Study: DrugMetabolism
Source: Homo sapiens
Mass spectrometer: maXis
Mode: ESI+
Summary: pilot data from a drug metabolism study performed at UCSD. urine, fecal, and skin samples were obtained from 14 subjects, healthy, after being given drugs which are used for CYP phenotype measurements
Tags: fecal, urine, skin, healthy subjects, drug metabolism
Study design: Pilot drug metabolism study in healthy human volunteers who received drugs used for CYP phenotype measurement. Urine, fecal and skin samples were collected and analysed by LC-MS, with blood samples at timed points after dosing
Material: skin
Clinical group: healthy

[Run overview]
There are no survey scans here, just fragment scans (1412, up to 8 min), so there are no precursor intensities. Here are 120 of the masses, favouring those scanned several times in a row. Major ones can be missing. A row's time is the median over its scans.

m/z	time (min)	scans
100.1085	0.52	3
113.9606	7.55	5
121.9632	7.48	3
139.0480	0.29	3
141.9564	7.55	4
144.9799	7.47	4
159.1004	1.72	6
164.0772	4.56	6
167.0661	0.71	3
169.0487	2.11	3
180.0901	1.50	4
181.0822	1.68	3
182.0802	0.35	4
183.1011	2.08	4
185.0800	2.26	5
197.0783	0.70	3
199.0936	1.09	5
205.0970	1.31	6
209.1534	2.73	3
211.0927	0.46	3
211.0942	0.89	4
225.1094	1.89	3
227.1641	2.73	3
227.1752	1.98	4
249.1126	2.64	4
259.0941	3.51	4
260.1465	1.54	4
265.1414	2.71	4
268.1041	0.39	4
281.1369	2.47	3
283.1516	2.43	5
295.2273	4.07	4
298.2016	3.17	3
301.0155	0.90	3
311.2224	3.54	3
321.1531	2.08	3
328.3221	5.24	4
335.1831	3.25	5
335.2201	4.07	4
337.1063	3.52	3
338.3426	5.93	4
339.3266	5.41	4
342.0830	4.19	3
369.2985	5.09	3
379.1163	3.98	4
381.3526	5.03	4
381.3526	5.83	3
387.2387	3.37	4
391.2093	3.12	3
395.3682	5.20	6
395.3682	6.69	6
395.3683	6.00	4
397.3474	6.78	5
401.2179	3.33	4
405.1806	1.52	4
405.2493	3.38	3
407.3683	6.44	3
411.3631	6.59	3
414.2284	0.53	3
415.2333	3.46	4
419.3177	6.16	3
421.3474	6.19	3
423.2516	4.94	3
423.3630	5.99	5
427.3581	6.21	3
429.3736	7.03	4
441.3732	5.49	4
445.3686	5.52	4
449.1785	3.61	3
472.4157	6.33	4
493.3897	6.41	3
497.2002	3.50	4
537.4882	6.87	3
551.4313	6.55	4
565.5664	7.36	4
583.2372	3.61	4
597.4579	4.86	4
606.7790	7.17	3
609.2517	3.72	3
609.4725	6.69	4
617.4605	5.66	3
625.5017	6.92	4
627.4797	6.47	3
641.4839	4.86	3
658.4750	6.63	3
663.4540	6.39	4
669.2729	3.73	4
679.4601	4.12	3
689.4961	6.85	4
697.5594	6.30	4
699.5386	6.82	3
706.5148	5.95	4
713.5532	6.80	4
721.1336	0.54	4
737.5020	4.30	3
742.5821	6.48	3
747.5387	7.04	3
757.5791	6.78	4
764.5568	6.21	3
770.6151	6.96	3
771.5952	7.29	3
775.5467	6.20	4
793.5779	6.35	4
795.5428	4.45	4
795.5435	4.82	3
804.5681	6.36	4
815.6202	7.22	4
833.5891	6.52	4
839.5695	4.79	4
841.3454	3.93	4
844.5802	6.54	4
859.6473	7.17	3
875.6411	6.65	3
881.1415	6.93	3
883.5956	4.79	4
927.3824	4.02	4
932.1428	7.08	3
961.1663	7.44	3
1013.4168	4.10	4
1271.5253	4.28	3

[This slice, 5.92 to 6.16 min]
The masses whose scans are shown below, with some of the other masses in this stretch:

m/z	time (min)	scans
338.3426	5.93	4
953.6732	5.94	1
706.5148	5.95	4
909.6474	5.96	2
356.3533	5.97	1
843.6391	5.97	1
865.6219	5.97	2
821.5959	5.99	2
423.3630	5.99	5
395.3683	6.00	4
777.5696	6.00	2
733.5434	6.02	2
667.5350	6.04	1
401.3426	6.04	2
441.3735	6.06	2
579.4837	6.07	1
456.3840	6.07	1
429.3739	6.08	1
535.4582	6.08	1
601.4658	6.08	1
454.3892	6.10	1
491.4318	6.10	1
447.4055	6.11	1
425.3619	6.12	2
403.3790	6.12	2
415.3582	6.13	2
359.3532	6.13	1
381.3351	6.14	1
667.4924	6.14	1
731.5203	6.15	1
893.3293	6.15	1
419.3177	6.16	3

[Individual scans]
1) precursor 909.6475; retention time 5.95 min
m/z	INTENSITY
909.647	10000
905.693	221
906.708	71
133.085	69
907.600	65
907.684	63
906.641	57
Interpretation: Best ion formula, uncertain: C46H94NaO15+. This ion alone may not settle the call.

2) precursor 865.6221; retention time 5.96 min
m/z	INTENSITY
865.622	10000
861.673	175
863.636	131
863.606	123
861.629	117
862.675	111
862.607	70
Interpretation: Best ion formula, uncertain: C44H90NaO14+. This ion alone may not settle the call.

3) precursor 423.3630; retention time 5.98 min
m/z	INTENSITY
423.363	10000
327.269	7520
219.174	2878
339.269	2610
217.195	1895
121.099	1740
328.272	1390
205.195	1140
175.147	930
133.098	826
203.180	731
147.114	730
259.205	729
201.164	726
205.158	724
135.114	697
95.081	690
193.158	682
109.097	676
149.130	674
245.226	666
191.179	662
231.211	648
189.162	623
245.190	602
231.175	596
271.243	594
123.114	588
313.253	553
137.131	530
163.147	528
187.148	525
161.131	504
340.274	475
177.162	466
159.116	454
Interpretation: Ion C30H47O+, likely [M+H]+ of C30H46O; structure open. Estimated probability 0.85.
Peaks:
137.131 C10H17+
159.116 C12H15+
161.131 C12H17+
163.147 C12H19+
175.147 C13H19+
177.162 C13H21+
187.148 C14H19+
189.162 C14H21+
191.179 C14H23+
193.158 C13H21O+
201.164 C15H21+
203.180 C15H23+
205.158 C14H21O+
205.195 C15H25+
217.195 C16H25+
219.174 C15H23O+
231.175 C16H23O+ loss of C14H24
231.211 C17H27+ loss of C13H20O
245.190 C17H25O+ loss of C13H22
245.226 C18H29+ loss of C12H18O
259.205 C18H27O+ loss of C12H20
271.243 C20H31+ loss of C10H16O
313.253 C22H33O+ loss of C8H14
327.269 C23H35O+ loss of C7H12
339.269 C24H35O+ loss of C6H12
423.363 C30H47O+ precursor

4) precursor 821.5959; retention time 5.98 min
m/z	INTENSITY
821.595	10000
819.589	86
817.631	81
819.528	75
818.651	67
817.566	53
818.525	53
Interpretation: Best ion formula, uncertain: C42H86NaO13+. This ion alone may not settle the call.

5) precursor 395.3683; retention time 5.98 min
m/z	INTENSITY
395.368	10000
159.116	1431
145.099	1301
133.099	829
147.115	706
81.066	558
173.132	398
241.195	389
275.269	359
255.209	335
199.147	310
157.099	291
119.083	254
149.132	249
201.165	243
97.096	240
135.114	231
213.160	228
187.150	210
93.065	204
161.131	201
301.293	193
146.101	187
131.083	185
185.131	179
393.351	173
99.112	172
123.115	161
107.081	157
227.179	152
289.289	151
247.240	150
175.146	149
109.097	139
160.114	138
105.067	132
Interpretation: Best ion formula, uncertain: C29H47+. Estimated probability 0.88. Class: Steroids and steroid derivatives.
Structure candidates, most likely first:
19% Ikshusterol, CCC(CCC(C)C1CCC2C3C(O)C=C4CC(O)CCC4(C)C3CCC12C)C(C)C as [M+H-2H2O]+
4% Stigmast-4-ene-3,6-diol, CCC(CCC(C)C1CCC2C3CC(O)C4=CC(O)CCC4(C)C3CCC12C)C(C)C as [M+H-2H2O]+
4% CCC(CCC(C)C1CCC2C3C=CC4=CC=CCC4(C)C3CCC12C)C(C)C as [M+H]+
73% something else
Peaks:
123.115 C9H15+
133.099 C10H13+
145.099 C11H13+
147.115 C11H15+
149.132 C11H17+
157.099 C12H13+
159.116 C12H15+
161.131 C12H17+
173.132 C13H17+
175.146 C13H19+
185.131 C14H17+
199.147 C15H19+ loss of C14H28
201.165 C15H21+ loss of C14H26
227.179 C17H23+ loss of C12H24
241.195 C18H25+ loss of C11H22
247.240 C18H31+ loss of C11H16
255.209 C19H27+ loss of C10H20
275.269 C20H35+ loss of C9H12
289.289 C21H37+ loss of C8H10
395.368 C29H47+ precursor

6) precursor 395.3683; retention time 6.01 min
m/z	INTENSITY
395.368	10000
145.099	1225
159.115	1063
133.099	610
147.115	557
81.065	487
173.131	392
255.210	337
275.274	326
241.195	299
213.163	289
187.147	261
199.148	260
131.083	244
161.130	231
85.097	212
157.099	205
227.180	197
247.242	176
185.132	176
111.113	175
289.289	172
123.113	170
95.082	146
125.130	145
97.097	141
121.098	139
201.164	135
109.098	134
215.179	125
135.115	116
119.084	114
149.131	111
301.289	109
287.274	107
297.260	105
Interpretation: Best ion formula, uncertain: C29H47+. Estimated probability 0.88. Class: Steroids and steroid derivatives.
Structure candidates, most likely first:
19% Ikshusterol, CCC(CCC(C)C1CCC2C3C(O)C=C4CC(O)CCC4(C)C3CCC12C)C(C)C as [M+H-2H2O]+
4% Stigmast-4-ene-3,6-diol, CCC(CCC(C)C1CCC2C3CC(O)C4=CC(O)CCC4(C)C3CCC12C)C(C)C as [M+H-2H2O]+
4% CCC(CCC(C)C1CCC2C3C=CC4=CC=CCC4(C)C3CCC12C)C(C)C as [M+H]+
73% something else
Peaks:
119.084 C9H11+
125.130 C9H17+
131.083 C10H11+
135.115 C10H15+
145.099 C11H13+
147.115 C11H15+
149.131 C11H17+
157.099 C12H13+
159.115 C12H15+
161.130 C12H17+
173.131 C13H17+
185.132 C14H17+
187.147 C14H19+
199.148 C15H19+ loss of C14H28
201.164 C15H21+ loss of C14H26
213.163 C16H21+ loss of C13H26
215.179 C16H23+ loss of C13H24
227.180 C17H23+ loss of C12H24
241.195 C18H25+ loss of C11H22
247.242 C18H31+ loss of C11H16
255.210 C19H27+ loss of C10H20
275.274 C20H35+ loss of C9H12
287.274 C21H35+ loss of C8H12
289.289 C21H37+ loss of C8H10
301.289 C22H37+ loss of C7H10
395.368 C29H47+ precursor

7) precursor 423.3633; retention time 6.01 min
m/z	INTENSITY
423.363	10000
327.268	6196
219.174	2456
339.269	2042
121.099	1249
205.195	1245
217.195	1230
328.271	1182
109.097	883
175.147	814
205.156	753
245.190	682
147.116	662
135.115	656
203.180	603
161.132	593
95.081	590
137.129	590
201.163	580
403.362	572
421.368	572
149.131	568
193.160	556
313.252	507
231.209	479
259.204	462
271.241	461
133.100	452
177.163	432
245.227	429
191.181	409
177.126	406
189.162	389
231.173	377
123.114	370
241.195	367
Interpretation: Ion C30H47O+, likely [M+H]+ of C30H46O; structure open. Estimated probability 0.85.
Peaks:
133.100 C10H13+
135.115 C10H15+
147.116 C11H15+
149.131 C11H17+
161.132 C12H17+
175.147 C13H19+
177.126 C12H17O+
177.163 C13H21+
189.162 C14H21+
201.163 C15H21+
203.180 C15H23+
205.156 C14H21O+
205.195 C15H25+
217.195 C16H25+
219.174 C15H23O+
231.173 C16H23O+ loss of C14H24
231.209 C17H27+ loss of C13H20O
241.195 C18H25+ loss of C12H22O
245.190 C17H25O+ loss of C13H22
245.227 C18H29+ loss of C12H18O
259.204 C18H27O+ loss of C12H20
271.241 C20H31+ loss of C10H16O
313.252 C22H33O+ loss of C8H14
327.268 C23H35O+ loss of C7H12
339.269 C24H35O+ loss of C6H12
423.363 C30H47O+ precursor

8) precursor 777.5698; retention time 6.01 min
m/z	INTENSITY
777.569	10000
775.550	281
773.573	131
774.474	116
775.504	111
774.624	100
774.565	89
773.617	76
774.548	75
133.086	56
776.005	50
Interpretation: Composition C40H82NaO12+; not identified further. This ion alone may not settle the call.

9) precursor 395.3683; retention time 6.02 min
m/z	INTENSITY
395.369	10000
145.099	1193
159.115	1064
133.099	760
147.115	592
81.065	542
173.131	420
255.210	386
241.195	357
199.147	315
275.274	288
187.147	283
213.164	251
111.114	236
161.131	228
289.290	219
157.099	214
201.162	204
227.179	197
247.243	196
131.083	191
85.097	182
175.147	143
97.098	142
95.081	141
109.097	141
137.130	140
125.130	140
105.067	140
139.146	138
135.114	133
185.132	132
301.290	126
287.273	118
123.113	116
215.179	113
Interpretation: Best ion formula, uncertain: C29H47+. Estimated probability 0.88. Class: Steroids and steroid derivatives.
Structure candidates, most likely first:
19% Ikshusterol, CCC(CCC(C)C1CCC2C3C(O)C=C4CC(O)CCC4(C)C3CCC12C)C(C)C as [M+H-2H2O]+
4% Stigmast-4-ene-3,6-diol, CCC(CCC(C)C1CCC2C3CC(O)C4=CC(O)CCC4(C)C3CCC12C)C(C)C as [M+H-2H2O]+
4% CCC(CCC(C)C1CCC2C3C=CC4=CC=CCC4(C)C3CCC12C)C(C)C as [M+H]+
73% something else
Peaks:
133.099 C10H13+
137.130 C10H17+
139.146 C10H19+
145.099 C11H13+
147.115 C11H15+
157.099 C12H13+
159.115 C12H15+
161.131 C12H17+
173.131 C13H17+
175.147 C13H19+
185.132 C14H17+
187.147 C14H19+
199.147 C15H19+ loss of C14H28
201.162 C15H21+ loss of C14H26
213.164 C16H21+ loss of C13H26
215.179 C16H23+ loss of C13H24
227.179 C17H23+ loss of C12H24
241.195 C18H25+ loss of C11H22
247.243 C18H31+ loss of C11H16
255.210 C19H27+ loss of C10H20
275.274 C20H35+ loss of C9H12
287.273 C21H35+ loss of C8H12
289.290 C21H37+ loss of C8H10
301.290 C22H37+ loss of C7H10
395.369 C29H47+ precursor

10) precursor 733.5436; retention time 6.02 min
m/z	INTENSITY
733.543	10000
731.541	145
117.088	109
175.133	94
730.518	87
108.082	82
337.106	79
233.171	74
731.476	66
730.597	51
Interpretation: Composition C38H78NaO11+; not identified further. This ion alone may not settle the call.

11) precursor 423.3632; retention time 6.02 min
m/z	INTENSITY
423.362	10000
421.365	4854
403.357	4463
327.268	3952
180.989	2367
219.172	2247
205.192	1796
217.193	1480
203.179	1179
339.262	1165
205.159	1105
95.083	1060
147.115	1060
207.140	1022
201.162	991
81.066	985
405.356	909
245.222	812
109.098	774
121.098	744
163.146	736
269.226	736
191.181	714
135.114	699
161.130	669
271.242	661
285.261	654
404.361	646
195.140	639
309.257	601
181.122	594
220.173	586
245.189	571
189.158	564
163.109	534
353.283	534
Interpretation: Best ion formula, uncertain: C30H47O+. This scan alone may not settle the call.

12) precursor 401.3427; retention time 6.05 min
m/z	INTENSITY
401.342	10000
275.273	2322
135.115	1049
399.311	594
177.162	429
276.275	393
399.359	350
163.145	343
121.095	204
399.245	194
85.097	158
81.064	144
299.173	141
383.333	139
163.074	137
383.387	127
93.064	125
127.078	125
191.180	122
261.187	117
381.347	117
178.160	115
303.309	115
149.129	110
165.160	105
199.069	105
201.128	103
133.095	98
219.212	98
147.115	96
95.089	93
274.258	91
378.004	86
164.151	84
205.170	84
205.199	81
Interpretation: Best ion formula, uncertain: C27H45O2+. Estimated probability 0.68.
Structure candidates for C27H44O2 [M+H]+, most likely first:
25% Gefarnate, CC(C)=CCCC(C)=CCCC(C)=CCCC(=O)OCC=C(C)CCC=C(C)C
7% Calcidiol, C=C1CCC(O)CC1=CC=C1CCCC2(C)C1CCC2C(C)CCCC(C)(C)O
6% CC(C)CCCC(C)C1CCC2C3CC=C4CC(C(=O)O)CCC4C3CCC12C
4% 25-epoxycholesterol, CC(CCC1OC1(C)C)C1CCC2C3CC=C4CC(O)CCC4(C)C3CCC12C
58% something else
Peaks:
135.115 C10H15+
147.115 C11H15+
163.074 C10H11O2+
177.162 C13H21+
191.180 C14H23+
201.128 C14H17O+
275.273 C20H35+ loss of C7H10O2
401.342 C27H45O2+ precursor

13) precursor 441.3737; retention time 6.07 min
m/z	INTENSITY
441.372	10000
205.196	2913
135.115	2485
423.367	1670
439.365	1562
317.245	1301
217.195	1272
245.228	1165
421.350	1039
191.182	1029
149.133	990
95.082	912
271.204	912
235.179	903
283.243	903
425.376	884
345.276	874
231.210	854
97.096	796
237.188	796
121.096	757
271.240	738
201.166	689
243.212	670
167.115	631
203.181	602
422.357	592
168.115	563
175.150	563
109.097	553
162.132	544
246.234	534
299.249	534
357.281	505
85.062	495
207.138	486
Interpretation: Composition C30H49O2+; not identified further.

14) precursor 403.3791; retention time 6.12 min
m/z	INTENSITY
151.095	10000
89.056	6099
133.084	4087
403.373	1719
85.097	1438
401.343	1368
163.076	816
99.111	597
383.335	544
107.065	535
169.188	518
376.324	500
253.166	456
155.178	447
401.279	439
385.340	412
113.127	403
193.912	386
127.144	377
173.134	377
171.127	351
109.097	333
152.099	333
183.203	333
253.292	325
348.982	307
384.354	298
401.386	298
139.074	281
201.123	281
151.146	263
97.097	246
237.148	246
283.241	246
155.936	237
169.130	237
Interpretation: Best ion formula, uncertain: C24H51O4+. This scan alone may not settle the call. Estimated probability 0.73.
Structure candidates for C24H50O4 [M+H]+, most likely first:
24% 2-[2-(2-octadecoxyethoxy)ethoxy]ethanol, CCCCCCCCCCCCCCCCCCOCCOCCOCCO
76% something else
Peaks:
151.095 C6H15O4+
155.178 C11H23+
403.373 C24H51O4+ precursor

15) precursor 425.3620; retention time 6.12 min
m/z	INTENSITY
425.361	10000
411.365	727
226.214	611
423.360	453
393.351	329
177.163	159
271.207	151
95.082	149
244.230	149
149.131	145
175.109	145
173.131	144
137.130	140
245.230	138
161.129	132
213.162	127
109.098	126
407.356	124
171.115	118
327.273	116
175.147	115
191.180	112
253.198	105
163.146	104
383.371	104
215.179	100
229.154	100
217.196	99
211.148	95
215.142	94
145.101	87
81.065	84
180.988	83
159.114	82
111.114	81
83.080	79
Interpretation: Best ion formula, uncertain: C26H49O4+. The call may need more than this one scan.

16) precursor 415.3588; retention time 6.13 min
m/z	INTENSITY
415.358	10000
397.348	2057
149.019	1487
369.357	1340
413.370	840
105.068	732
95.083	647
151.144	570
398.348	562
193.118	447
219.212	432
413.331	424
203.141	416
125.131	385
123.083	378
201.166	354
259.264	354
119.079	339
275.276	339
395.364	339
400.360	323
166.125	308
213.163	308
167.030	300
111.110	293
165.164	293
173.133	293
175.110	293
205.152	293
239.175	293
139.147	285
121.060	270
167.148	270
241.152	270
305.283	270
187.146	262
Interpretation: Composition C28H47O2+; not identified further. This scan alone may not settle the call.

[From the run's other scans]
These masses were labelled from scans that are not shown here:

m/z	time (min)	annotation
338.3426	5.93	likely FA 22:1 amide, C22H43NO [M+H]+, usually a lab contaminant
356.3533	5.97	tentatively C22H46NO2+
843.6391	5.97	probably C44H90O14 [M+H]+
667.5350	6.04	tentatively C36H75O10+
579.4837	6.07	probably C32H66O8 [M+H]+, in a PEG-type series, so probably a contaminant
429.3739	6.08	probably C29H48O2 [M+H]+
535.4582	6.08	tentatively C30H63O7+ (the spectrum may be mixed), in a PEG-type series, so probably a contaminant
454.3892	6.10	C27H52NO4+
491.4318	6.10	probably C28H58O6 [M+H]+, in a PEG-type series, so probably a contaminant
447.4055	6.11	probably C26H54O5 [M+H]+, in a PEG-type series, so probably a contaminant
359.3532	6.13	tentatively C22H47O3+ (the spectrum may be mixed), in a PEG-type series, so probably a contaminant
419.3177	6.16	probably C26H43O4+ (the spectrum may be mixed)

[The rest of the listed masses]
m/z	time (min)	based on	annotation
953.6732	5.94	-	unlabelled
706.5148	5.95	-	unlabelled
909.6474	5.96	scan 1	tentatively C46H94NaO15+
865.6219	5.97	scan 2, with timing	probably [M+Na]+ of the molecule that gives 843.6391 (C44H90O14)
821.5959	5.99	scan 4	tentatively C42H86NaO13+
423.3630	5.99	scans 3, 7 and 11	probably C30H46O [M+H]+
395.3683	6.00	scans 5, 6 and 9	tentatively C29H47+
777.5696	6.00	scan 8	probably C40H82NaO12+
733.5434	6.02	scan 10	probably C38H78NaO11+
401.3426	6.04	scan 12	tentatively C27H45O2+
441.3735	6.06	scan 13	probably C30H49O2+
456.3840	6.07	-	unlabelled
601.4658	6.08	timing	probably [M+Na]+ of the molecule that gives 579.4837 (C32H66O8), in a PEG-type series, so probably a contaminant
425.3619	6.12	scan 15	tentatively C26H49O4+
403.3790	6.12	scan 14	tentatively C24H51O4+, in a PEG-type series, so probably a contaminant
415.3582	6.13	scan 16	probably C28H47O2+
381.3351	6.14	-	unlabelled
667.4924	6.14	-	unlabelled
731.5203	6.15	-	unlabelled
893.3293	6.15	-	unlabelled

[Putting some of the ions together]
- At 5.97 min, 2 masses probably come from one molecule, C44H90O14: 843.6391 [M+H]+ and 865.6219 [M+Na]+.
- At 6.07 min, 2 masses probably come from one molecule, C32H66O8, in a PEG-type series, so probably a contaminant: 579.4837 [M+H]+ and 601.4658 [M+Na]+.